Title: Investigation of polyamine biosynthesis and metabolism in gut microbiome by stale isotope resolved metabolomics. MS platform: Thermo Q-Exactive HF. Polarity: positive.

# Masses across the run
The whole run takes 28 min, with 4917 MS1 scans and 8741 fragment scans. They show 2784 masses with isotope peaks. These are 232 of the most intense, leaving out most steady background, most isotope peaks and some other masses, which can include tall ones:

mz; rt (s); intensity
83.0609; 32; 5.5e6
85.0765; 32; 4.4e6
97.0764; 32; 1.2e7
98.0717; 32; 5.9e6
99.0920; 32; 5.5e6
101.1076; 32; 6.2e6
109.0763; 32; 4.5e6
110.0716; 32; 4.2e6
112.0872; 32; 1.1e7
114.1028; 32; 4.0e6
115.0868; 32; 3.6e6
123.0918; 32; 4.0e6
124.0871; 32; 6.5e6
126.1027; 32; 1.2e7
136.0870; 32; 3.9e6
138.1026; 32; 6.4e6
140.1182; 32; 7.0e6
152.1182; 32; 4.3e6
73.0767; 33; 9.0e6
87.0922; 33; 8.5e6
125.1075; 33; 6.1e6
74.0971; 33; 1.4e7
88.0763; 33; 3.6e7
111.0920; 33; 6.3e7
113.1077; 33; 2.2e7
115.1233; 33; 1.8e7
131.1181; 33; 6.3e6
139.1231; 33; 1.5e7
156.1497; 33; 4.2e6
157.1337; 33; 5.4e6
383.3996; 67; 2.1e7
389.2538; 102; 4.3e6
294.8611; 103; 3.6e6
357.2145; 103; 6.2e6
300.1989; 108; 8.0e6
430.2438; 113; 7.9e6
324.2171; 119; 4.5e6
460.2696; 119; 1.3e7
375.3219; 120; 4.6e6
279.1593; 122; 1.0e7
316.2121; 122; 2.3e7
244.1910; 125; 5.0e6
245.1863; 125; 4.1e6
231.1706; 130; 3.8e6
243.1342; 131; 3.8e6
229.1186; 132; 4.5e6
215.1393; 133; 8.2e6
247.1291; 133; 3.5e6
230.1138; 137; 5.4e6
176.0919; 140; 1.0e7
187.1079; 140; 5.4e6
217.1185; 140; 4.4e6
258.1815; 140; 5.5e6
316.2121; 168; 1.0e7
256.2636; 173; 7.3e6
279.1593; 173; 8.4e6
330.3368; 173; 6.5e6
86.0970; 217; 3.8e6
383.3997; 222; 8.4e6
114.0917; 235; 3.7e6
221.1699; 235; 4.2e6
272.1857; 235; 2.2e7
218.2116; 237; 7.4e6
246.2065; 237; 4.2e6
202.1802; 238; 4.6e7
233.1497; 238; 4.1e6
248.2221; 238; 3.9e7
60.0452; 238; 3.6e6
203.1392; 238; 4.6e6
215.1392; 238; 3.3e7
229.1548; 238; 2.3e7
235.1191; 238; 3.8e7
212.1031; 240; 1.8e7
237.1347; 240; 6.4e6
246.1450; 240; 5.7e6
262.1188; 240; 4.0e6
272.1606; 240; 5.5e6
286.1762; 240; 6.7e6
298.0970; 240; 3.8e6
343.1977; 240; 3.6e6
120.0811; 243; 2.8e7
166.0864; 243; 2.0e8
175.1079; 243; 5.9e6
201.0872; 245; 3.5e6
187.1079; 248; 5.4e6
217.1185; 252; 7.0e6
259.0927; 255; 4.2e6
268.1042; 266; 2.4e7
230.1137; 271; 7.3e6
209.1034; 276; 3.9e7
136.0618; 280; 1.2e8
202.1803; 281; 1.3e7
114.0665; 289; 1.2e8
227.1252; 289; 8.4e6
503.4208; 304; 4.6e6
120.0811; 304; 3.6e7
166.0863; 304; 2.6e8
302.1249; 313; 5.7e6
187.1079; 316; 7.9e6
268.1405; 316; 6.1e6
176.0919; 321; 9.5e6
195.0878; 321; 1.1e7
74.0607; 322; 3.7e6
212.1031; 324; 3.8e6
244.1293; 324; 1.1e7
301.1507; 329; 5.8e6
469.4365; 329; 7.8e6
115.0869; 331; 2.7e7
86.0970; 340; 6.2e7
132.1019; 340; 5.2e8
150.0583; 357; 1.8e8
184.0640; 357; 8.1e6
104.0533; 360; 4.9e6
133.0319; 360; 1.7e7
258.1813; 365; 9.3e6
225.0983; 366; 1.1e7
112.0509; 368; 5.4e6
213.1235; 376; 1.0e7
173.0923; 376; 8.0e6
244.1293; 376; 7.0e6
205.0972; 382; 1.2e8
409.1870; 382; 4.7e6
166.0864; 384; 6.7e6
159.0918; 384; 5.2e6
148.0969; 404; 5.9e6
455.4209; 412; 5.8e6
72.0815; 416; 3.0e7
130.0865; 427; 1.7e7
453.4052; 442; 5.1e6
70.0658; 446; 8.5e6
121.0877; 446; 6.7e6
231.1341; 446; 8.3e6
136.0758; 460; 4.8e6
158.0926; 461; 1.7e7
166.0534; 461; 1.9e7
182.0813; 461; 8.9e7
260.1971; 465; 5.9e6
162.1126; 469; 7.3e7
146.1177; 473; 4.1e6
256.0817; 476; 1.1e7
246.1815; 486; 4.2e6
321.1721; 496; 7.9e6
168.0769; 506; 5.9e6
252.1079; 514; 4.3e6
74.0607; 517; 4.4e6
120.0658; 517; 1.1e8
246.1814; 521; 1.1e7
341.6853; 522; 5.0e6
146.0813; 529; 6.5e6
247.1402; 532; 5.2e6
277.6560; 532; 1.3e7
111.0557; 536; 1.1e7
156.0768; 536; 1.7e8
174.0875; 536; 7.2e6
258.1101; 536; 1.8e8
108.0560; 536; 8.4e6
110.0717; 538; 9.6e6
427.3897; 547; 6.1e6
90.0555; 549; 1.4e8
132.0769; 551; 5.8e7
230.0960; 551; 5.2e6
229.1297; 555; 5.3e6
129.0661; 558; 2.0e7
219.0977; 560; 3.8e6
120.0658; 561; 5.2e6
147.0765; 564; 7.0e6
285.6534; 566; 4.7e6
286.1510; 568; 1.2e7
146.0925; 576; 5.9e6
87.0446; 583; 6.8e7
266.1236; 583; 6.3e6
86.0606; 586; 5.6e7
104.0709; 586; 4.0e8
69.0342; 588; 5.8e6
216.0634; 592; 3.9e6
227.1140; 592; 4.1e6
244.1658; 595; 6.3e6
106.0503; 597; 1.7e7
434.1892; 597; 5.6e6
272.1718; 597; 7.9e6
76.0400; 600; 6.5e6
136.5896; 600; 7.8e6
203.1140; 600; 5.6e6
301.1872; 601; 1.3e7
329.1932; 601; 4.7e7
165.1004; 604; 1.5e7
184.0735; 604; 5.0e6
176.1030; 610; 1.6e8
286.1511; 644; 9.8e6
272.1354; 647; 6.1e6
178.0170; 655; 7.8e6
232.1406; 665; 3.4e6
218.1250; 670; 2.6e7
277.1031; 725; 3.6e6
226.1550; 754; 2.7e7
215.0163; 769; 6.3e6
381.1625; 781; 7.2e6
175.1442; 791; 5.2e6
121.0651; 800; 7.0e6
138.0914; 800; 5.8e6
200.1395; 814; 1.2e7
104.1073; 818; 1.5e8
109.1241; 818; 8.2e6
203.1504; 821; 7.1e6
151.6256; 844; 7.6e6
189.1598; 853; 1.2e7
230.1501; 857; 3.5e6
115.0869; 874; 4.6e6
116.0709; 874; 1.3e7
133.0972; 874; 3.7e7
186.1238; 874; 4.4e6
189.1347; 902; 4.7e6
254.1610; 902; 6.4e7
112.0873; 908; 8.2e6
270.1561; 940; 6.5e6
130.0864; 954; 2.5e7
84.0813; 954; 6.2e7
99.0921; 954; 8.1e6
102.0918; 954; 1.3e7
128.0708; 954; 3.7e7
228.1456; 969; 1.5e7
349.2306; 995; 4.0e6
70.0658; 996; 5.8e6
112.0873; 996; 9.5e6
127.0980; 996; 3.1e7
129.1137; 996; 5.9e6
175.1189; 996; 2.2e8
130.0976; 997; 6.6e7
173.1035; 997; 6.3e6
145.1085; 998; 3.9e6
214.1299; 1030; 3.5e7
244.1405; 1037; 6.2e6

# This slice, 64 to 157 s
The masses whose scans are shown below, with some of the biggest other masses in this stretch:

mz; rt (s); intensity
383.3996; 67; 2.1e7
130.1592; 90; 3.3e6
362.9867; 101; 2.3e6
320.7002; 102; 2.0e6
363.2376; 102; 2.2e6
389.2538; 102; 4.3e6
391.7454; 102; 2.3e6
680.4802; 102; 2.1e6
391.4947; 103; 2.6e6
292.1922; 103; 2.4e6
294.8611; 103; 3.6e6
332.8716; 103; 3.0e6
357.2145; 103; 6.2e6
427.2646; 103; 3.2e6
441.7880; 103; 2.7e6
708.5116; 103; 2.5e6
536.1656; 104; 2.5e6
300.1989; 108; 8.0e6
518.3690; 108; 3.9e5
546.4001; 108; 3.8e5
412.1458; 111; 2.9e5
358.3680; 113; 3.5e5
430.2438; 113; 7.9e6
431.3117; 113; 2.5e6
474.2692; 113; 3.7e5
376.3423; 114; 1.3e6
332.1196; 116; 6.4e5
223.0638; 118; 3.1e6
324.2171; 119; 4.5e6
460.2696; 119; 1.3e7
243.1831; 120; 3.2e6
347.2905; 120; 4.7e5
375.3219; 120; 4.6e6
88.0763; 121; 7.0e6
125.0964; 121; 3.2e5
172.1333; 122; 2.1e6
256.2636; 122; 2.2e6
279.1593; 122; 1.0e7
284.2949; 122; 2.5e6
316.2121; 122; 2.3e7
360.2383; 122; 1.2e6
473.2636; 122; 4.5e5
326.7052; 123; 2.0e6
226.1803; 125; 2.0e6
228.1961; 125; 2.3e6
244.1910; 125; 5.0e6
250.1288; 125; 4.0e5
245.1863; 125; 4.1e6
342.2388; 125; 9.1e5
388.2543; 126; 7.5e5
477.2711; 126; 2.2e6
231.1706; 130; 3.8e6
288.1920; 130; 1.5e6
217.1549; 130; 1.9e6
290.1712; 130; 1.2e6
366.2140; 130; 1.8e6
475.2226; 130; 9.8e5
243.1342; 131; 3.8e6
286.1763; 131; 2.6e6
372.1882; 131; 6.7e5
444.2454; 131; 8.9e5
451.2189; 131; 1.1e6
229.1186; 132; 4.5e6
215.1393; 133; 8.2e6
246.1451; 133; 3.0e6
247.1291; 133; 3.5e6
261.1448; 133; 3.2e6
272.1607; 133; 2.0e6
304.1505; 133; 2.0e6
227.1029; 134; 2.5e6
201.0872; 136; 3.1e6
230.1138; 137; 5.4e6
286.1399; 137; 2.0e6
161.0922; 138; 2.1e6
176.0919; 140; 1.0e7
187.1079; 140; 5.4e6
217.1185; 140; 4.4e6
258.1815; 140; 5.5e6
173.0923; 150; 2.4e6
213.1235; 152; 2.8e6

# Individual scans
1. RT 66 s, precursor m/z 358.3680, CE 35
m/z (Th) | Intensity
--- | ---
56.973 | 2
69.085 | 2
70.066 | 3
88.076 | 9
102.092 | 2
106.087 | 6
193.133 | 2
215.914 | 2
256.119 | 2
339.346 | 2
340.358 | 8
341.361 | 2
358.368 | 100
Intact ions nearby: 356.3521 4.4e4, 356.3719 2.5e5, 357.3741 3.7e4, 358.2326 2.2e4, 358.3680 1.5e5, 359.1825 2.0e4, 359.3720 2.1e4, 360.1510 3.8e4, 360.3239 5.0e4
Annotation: Composition C22H48NO2+; not identified further.

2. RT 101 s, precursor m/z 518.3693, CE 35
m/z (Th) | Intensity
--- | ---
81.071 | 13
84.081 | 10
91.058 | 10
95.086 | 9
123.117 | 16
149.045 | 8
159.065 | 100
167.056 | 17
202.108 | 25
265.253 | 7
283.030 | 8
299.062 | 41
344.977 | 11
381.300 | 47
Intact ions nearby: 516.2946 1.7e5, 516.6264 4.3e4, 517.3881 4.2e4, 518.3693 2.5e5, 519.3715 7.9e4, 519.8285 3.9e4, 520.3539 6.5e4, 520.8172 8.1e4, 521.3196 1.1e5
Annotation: Composition C27H52NO8+; not identified further. A better scan would help confirm this.

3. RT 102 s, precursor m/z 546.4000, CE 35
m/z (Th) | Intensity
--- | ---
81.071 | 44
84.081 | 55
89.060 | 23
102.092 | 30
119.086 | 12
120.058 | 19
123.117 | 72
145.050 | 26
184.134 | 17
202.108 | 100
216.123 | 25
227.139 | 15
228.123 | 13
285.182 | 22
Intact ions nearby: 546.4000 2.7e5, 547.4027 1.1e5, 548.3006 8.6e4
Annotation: Fragments with one fitting formula: 123.117 C9H15+, 102.092 C5H12NO+, 89.060 C4H9O2+, 84.081 C5H10N+, 81.071 C6H9+. Commonly read as 89.060 (polyethylene glycol unit), 84.081 (lysine or pipecolate immonium), though other structures fit. No confident formula. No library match.

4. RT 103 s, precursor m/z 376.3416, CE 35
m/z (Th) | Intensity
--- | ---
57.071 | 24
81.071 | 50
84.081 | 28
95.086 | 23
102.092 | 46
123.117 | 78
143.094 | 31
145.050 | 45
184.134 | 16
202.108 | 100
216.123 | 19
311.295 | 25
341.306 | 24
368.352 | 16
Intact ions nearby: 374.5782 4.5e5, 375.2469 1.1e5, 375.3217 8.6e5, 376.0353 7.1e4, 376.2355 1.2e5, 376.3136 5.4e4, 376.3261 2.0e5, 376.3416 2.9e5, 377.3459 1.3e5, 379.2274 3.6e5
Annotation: Composition C21H46NO4+; not identified further. The spectrum may be mixed.

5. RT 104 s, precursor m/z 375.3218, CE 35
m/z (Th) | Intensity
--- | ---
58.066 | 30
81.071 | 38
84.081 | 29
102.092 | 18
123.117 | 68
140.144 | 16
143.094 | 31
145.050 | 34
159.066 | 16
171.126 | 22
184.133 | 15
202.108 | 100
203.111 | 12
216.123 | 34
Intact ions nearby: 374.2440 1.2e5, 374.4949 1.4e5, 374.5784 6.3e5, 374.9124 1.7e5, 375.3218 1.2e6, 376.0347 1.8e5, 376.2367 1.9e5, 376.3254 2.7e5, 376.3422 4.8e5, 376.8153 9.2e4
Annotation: Fragments with one fitting formula: 140.144 C9H18N+, 123.117 C9H15+, 102.092 C5H12NO+, 84.081 C5H10N+, 81.071 C6H9+. Commonly read as 84.081 (lysine or pipecolate immonium), though other structures fit. Tentative formulas, best first: C20H43N2O4+ 0.71. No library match.

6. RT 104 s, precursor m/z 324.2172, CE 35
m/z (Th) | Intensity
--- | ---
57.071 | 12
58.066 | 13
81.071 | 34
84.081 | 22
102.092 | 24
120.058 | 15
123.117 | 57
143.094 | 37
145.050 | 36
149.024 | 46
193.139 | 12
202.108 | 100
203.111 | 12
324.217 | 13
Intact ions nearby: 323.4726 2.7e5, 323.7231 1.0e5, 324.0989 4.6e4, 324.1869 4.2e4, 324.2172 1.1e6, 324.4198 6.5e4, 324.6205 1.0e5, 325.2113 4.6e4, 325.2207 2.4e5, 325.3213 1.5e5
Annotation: Tentative composition C18H30NO4+.

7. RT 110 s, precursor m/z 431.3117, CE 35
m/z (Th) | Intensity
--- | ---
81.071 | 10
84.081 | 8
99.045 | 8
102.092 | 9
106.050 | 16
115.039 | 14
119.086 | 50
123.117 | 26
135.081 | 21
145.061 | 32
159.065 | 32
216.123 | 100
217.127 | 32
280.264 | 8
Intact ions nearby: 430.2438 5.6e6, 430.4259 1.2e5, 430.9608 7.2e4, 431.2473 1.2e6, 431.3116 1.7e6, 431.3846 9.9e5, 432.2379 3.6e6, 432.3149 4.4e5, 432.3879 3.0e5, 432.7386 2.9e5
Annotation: Tentative composition C22H43N2O6+. The call may need more than this one scan. The spectrum may be mixed.
Structure candidates for C22H42N2O6 [M+H]+, most likely first:
N-3-hydroxy-13-methyl-hexadecanoyl glycyl-serine, CC(C)CCCCCCCCCCCC(O)CC(=O)NCC(=O)NC(CO)C(=O)O 6%
CCCCCCCCCCCCCCC(O)CC(=O)NCC(=O)NC(CO)C(=O)O (in silico) 4%
none of these 90%

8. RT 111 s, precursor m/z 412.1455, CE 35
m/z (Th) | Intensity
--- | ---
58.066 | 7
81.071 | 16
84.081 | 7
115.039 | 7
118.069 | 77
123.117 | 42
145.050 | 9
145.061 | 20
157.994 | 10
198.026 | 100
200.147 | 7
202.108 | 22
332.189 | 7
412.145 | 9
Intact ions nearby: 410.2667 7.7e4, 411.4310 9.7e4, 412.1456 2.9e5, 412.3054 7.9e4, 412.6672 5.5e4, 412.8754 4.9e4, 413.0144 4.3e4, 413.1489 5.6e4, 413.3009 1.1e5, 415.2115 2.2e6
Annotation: Fragments with one fitting formula: 145.061 C5H9N2O3+, 145.050 C6H9O4+, 123.117 C9H15+, 115.039 C5H7O3+, 81.071 C6H9+. No confident formula. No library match.

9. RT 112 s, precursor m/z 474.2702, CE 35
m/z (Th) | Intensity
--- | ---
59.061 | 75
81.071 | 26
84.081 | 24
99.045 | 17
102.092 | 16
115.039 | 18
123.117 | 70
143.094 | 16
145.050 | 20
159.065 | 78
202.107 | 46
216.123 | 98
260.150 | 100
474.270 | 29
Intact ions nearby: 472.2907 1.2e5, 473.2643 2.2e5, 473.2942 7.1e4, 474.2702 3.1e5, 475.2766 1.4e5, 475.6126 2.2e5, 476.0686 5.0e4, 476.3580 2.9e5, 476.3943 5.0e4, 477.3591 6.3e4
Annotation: Fragments with one fitting formula: 145.050 C6H9O4+, 123.117 C9H15+, 115.039 C5H7O3+, 84.081 C5H10N+, 81.071 C6H9+. Commonly read as 84.081 (lysine or pipecolate immonium), though other structures fit. Tentative formulas, best first: C23H40NO9+ 0.86. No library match.

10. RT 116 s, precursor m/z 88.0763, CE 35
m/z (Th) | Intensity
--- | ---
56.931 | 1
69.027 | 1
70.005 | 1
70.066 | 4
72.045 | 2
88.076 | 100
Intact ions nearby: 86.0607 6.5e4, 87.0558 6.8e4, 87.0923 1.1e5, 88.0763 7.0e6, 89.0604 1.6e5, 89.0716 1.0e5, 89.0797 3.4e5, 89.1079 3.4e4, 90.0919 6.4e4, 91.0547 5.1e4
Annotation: Neutral losses: H2O to 70.066. Fragments with one fitting formula: 72.045 C3H6NO+, 70.066 C4H8N+. Commonly read as 70.066 (proline immonium), though other structures fit. No confident formula. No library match.

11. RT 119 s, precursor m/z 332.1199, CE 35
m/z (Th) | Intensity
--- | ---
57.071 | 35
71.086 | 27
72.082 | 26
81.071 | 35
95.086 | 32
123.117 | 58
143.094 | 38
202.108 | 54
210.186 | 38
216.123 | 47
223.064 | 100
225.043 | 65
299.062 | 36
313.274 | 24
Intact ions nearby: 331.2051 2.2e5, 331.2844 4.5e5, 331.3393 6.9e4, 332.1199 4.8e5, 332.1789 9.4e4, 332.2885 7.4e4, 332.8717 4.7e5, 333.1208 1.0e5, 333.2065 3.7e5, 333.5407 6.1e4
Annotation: Fragments with one fitting formula: 123.117 C9H15+, 95.086 C7H11+, 81.071 C6H9+, 72.082 C4H10N+, 71.086 C5H11+. No confident formula. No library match. The spectrum may be mixed.

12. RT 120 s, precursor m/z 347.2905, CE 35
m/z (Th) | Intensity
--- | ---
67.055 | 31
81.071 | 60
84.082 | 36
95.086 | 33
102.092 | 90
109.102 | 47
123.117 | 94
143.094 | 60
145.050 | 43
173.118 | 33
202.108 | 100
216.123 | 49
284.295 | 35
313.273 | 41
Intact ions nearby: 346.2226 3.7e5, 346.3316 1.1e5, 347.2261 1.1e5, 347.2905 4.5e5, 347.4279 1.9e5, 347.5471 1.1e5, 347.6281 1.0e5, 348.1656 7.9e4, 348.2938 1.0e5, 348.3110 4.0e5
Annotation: Fragments with one fitting formula: 123.117 C9H15+, 109.102 C8H13+, 102.092 C5H12NO+, 84.082 C5H10N+, 81.071 C6H9+. Commonly read as 84.082 (lysine or pipecolate immonium), though other structures fit. Tentative formulas, best first: C18H39N2O4+ 0.58. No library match. The spectrum may be mixed.

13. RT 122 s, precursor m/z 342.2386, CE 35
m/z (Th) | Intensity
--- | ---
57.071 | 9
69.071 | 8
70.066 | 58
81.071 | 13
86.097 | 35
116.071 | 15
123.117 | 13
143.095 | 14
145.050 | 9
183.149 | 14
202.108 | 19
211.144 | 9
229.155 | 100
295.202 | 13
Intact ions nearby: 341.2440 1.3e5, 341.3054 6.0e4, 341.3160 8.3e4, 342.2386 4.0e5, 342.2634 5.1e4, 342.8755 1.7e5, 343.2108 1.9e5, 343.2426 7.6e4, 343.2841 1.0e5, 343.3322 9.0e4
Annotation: Assigned ions: 229.155 C11H21N2O3+, 86.097 C5H12N+, 70.066 C4H8N+. C17H32N3O4+; most likely C17H31N3O4 as [M+H]+. No structure assigned.
Structure candidates for C17H31N3O4 [M+H]+, most likely first:
diprotin A, CCC(C)C(N)C(=O)N1CCCC1C(=O)NC(C(=O)O)C(C)CC 8%
Ile-Pro-Leu, CCC(C)C(N)C(=O)N1CCCC1C(=O)NC(CC(C)C)C(=O)O 4%
Ile-Ile-Pro, CCC(C)C(N)C(=O)NC(C(=O)N1CCCC1C(=O)O)C(C)CC 4%
none of these 84%

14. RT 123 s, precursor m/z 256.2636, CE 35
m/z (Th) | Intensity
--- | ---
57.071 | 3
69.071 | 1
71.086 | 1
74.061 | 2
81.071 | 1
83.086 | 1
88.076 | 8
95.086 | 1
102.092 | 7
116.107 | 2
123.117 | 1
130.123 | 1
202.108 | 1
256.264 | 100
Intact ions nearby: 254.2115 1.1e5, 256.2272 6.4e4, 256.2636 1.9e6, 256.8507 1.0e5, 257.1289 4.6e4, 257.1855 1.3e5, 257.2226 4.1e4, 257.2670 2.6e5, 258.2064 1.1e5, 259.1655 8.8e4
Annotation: [M+H]+ of C16H33NO; probably Palmitamide, CCCCCCCCCCCCCCCC(N)=O or a near isomer. Class: Fatty Acyls.

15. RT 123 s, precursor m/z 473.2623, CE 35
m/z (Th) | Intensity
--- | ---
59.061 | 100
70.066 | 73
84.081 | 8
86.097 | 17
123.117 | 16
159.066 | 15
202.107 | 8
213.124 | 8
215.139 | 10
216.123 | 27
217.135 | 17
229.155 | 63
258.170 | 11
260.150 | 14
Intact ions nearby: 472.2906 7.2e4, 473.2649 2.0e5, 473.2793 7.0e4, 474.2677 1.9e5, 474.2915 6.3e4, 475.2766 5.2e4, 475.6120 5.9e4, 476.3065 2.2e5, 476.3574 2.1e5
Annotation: Fragments with one fitting formula: 159.066 C7H11O4+, 123.117 C9H15+, 86.097 C5H12N+, 84.081 C5H10N+, 70.066 C4H8N+. Commonly read as 86.097 (leucine or isoleucine immonium), 70.066 (proline immonium), though other structures fit. No confident formula. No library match.

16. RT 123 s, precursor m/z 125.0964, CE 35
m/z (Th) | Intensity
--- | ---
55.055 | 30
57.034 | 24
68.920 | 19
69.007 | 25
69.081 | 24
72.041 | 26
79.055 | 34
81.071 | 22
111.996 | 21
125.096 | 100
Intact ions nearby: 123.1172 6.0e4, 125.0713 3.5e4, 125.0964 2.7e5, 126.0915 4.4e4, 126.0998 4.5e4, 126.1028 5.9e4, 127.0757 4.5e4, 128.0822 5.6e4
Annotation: Neutral losses: C2H6O to 79.055, C5H8 to 57.034. Tentative composition C8H13O+.

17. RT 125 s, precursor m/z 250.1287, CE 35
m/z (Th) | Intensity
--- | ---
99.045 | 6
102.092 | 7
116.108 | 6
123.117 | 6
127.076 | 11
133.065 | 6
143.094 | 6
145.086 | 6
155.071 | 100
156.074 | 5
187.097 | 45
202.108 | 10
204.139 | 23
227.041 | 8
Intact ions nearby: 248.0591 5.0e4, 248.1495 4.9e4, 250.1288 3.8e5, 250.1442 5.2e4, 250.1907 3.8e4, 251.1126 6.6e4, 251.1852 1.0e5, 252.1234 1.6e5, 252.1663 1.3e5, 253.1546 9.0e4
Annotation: Tentative composition C10H20NO6+.

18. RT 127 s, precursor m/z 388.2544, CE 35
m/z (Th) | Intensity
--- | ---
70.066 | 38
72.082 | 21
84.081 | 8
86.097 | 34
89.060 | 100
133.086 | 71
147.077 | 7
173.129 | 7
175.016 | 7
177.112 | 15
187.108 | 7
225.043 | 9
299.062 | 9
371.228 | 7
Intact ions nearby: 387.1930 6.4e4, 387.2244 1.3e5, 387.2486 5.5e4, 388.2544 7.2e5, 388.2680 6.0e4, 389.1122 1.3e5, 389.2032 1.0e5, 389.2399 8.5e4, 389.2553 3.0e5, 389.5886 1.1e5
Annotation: Fragments with one fitting formula: 133.086 C6H13O3+, 89.060 C4H9O2+, 86.097 C5H12N+, 72.082 C4H10N+, 70.066 C4H8N+. Commonly read as 133.086 (polyethylene glycol unit), 89.060 (polyethylene glycol unit), 86.097 (leucine or isoleucine immonium), though other structures fit. No confident formula. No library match.

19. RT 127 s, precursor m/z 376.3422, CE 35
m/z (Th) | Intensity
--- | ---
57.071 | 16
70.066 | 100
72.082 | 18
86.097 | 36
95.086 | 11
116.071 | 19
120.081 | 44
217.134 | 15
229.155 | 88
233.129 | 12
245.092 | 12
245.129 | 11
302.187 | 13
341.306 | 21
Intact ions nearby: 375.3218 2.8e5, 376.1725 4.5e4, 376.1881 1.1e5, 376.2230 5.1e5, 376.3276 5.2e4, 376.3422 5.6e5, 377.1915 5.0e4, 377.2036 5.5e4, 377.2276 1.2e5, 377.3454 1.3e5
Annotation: Composition C21H46NO4+; not identified further. A better scan would help confirm this. The spectrum may be mixed.

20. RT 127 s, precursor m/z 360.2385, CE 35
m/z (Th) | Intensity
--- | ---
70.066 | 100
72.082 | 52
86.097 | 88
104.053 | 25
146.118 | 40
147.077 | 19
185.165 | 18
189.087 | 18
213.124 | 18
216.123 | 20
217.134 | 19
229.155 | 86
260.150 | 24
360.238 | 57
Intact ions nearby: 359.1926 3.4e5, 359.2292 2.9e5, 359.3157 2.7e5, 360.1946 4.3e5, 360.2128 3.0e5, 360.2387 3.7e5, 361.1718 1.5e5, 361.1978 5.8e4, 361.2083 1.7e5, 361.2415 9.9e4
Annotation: C18H34NO6+; most likely C18H33NO6 as [M+H]+. No structure assigned. A better scan would help confirm this. The spectrum may be mixed.
Structure candidates for C18H33NO6 [M+H]+, most likely first:
COC(=O)CCC(=O)OC1CC(C)(C)N(OCC(C)(C)O)C(C)(C)C1 28%
CC(C)(O)CON1C(C)(C)CC(OC(=O)CCCC(=O)O)CC1(C)C 9%
none of these 63%

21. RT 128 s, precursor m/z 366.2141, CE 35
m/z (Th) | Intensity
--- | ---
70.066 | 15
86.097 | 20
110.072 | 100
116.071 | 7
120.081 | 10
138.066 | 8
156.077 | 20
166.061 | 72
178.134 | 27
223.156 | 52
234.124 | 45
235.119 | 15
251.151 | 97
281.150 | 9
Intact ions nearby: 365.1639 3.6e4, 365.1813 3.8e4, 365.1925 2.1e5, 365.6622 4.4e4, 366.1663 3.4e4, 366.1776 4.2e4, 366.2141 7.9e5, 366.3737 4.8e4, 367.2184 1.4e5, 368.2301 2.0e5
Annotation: Assigned ions: 251.151 C12H19N4O2+, 110.072 C5H8N3+. Tentatively CC(C)CC(N)C(=O)NC(Cc1cnc[nH]1)C(=O)N1CCCC1C(=O)O or a related isomer (C17H27N5O4, [M+H]+).
Structure candidates for C17H27N5O4 [M+H]+, most likely first:
CC(C)CC(N)C(=O)NC(Cc1cnc[nH]1)C(=O)N1CCCC1C(=O)O 39%
CCC(C)C(N)C(=O)NC(Cc1cnc[nH]1)C(=O)N1CCCC1C(=O)O 17%
none of these 44%

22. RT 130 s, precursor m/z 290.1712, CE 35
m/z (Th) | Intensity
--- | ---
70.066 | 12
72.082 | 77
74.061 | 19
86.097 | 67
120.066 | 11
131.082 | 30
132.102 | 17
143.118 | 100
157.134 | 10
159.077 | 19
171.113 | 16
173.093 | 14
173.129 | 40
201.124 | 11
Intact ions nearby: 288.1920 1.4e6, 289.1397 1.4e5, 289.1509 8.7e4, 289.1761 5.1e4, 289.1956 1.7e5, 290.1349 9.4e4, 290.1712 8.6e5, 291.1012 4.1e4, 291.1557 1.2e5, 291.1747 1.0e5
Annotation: C12H24N3O5+; most likely C12H23N3O5 as [M+H]+. No structure assigned.
Structure candidates for C12H23N3O5 [M+H]+, most likely first:
Gly-Thr-Ile, CCC(C)C(NC(=O)C(NC(=O)CN)C(C)O)C(=O)O 8%
Ser-Ala-Ile, CCC(C)C(NC(=O)C(C)NC(=O)C(N)CO)C(=O)O 4%
Gly-Ile-Thr, CCC(C)C(NC(=O)CN)C(=O)NC(C(=O)O)C(C)O 4%
none of these 84%

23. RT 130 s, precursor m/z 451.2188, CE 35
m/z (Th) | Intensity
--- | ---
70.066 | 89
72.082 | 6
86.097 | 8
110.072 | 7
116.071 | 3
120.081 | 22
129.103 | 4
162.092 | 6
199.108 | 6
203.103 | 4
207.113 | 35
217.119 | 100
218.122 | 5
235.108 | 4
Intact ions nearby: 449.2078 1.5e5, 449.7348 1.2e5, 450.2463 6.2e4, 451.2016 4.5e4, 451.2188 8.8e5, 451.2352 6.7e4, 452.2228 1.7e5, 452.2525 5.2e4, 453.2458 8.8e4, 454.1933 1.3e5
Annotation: C21H31N4O7+; most likely C21H30N4O7 as [M+H]+. No structure assigned. Class: Polypeptides.
Structure candidates for C21H30N4O7 [M+H]+, most likely first:
CC(O)C(NC(=O)C1CCCN1C(=O)C(Cc1ccccc1)NC(=O)C(N)CO)C(=O)O (in silico) 22%
none of these 78%

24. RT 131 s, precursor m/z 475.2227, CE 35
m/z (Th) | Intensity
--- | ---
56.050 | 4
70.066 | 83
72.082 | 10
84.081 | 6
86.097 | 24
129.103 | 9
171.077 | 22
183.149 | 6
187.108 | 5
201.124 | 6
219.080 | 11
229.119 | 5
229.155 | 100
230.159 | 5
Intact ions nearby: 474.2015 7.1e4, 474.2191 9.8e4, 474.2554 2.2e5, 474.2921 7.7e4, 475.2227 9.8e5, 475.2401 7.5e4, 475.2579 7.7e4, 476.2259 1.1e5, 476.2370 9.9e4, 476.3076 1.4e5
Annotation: C20H35N4O7S+; most likely C20H34N4O7S as [M+H]+. No structure assigned.
Structure candidates for C20H34N4O7S [M+H]+, most likely first:
CCC(C)C(NC(=O)C1CCCN1C(=O)C(CCSC)NC(=O)C(N)CC(=O)O)C(=O)O (in silico) 8%
CSCCC(NC(=O)C(N)CC(=O)O)C(=O)N1CCCC1C(=O)NC(CC(C)C)C(=O)O (in silico) 4%
none of these 88%

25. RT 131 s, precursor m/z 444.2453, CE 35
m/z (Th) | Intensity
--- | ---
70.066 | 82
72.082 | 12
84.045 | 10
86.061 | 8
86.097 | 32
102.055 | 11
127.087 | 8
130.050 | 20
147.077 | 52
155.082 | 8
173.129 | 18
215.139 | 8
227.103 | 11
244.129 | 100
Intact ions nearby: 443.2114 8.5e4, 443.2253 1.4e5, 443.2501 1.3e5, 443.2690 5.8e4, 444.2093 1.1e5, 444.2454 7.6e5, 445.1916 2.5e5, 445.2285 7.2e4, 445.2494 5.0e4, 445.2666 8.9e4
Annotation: C19H34N5O7+; most likely C19H33N5O7 as [M+H]+. No structure assigned.

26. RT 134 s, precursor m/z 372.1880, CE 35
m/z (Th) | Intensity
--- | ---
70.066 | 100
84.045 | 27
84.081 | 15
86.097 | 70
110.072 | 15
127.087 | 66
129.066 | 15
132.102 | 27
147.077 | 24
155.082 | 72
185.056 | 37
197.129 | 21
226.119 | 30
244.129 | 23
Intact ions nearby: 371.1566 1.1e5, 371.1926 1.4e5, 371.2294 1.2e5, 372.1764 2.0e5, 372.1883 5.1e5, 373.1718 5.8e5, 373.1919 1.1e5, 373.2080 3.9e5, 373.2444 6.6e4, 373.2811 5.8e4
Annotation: C15H26N5O6+; most likely C15H25N5O6 as [M+H]+. No structure assigned. Class: Polypeptides.

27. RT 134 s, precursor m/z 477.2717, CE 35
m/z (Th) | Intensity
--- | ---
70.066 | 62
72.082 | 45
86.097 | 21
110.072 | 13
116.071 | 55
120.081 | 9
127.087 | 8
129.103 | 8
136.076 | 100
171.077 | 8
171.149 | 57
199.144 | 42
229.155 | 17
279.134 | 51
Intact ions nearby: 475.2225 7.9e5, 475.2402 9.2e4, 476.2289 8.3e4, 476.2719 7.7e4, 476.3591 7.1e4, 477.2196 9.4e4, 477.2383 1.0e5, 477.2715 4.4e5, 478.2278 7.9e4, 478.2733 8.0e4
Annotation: C24H37N4O6+; most likely C24H36N4O6 as [M+H]+. No structure assigned. Class: Polypeptides.
Structure candidates for C24H36N4O6 [M+H]+, most likely first:
CC(C)C(N)C(=O)NC(C(=O)NC(Cc1ccc(O)cc1)C(=O)N1CCCC1C(=O)O)C(C)C (in silico) 19%
none of these 81%

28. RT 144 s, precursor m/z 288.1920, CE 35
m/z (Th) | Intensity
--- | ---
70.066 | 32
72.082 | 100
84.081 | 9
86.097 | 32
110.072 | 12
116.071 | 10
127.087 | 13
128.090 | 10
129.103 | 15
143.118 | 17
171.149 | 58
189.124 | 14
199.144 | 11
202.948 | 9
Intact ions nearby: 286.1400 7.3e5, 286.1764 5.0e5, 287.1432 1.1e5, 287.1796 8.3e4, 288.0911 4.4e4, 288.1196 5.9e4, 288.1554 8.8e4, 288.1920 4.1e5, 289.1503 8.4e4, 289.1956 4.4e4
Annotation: C13H26N3O4+; most likely C13H25N3O4 as [M+H]+. No structure assigned. Class: Polypeptides.

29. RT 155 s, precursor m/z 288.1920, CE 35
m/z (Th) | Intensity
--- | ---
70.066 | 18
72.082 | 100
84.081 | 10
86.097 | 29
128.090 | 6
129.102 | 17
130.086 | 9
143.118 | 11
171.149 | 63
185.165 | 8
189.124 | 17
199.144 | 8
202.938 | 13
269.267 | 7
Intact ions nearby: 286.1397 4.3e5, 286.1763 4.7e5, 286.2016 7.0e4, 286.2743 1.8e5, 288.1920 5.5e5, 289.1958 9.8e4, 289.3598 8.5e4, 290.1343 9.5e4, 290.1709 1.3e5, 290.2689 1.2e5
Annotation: C13H26N3O4+; most likely C13H25N3O4 as [M+H]+. No structure assigned.
Structure candidates for C13H25N3O4 [M+H]+, most likely first:
Val-Val-Ala, CC(NC(=O)C(NC(=O)C(N)C(C)C)C(C)C)C(=O)O 27%
Val-Ala-Val, CC(NC(=O)C(N)C(C)C)C(=O)NC(C(=O)O)C(C)C 7%
none of these 66%

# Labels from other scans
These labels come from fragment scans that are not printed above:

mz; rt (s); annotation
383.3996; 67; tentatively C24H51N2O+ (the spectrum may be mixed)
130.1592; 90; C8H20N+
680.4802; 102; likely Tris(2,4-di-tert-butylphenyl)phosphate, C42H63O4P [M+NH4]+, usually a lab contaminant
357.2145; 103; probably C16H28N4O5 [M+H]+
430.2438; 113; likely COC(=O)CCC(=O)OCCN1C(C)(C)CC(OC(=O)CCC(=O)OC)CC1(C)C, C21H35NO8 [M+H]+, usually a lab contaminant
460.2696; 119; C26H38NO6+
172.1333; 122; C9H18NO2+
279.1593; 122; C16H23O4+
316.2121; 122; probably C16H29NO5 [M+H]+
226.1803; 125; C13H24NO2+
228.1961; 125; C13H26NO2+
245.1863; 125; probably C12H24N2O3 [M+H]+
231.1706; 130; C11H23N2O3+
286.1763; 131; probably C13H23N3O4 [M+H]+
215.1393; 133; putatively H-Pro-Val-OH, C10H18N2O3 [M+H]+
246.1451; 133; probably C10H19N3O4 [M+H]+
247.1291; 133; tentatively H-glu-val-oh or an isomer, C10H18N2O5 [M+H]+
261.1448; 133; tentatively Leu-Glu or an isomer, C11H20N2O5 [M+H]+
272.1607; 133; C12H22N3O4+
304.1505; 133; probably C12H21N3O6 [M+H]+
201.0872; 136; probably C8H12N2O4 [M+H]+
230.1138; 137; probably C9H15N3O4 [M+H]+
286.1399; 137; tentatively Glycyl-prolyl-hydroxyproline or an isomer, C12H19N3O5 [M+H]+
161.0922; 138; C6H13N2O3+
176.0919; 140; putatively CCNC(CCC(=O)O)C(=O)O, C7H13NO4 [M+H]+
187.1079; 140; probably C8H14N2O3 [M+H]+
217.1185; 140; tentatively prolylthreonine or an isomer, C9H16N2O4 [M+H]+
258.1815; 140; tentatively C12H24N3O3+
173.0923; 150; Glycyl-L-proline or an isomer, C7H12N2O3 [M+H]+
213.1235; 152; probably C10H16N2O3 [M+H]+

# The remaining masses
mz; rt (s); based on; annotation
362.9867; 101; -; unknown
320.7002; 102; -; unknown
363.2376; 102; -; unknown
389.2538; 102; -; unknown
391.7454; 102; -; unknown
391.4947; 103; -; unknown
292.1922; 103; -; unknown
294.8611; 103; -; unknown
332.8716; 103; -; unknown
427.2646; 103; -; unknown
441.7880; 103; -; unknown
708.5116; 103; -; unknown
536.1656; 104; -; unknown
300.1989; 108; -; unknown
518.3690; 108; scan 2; probably C27H52NO8+
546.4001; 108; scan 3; unknown
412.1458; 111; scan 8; unknown
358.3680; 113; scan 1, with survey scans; probably an isotope peak of 356.3719, and not the ion that its scan alone suggests
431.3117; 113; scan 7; tentatively C22H43N2O6+ (the spectrum may be mixed)
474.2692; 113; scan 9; unknown
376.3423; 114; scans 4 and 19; C21H46NO4+ (the spectrum may be mixed)
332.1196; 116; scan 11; unknown
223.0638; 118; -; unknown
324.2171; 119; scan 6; tentatively C18H30NO4+
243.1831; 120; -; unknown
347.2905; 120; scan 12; unknown
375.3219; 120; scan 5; unknown
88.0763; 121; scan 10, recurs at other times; unknown (perhaps background, or a peak's tail)
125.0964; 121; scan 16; tentatively C8H13O+
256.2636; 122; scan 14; likely Palmitamide or an isomer, C16H33NO [M+H]+, usually a lab contaminant
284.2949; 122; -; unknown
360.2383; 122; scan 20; probably C18H33NO6 [M+H]+ (the spectrum may be mixed)
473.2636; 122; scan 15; unknown
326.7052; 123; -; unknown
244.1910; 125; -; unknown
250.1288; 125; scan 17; tentatively C10H20NO6+
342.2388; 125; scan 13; probably C17H31N3O4 [M+H]+
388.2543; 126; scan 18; unknown
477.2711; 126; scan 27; probably C24H36N4O6 [M+H]+
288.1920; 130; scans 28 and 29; probably C13H25N3O4 [M+H]+
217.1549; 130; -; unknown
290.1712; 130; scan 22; probably C12H23N3O5 [M+H]+
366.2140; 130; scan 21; tentatively CC(C)CC(N)C(=O)NC(Cc1cnc[nH]1)C(=O)N1CCCC1C(=O)O or an isomer, C17H27N5O4 [M+H]+
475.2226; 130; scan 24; probably C20H34N4O7S [M+H]+
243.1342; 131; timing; probably [M+H-H2O]+ of the molecule that gives 261.1448 (tentatively Leu-Glu or an isomer)
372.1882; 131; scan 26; probably C15H25N5O6 [M+H]+
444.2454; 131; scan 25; probably C19H33N5O7 [M+H]+
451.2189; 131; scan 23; probably C21H30N4O7 [M+H]+
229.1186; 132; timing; probably [M+H-H2O]+ of the molecule that gives 247.1291 (tentatively H-glu-val-oh or an isomer)
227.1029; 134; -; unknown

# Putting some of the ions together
- At 133 s, 2 masses probably come from one molecule, tentatively H-glu-val-oh or an isomer (C10H18N2O5): 247.1291 [M+H]+ and 229.1186 [M+H-H2O]+.
- At 133 s, 2 masses probably come from one molecule, tentatively Leu-Glu or an isomer (C11H20N2O5): 261.1448 [M+H]+ and 243.1342 [M+H-H2O]+.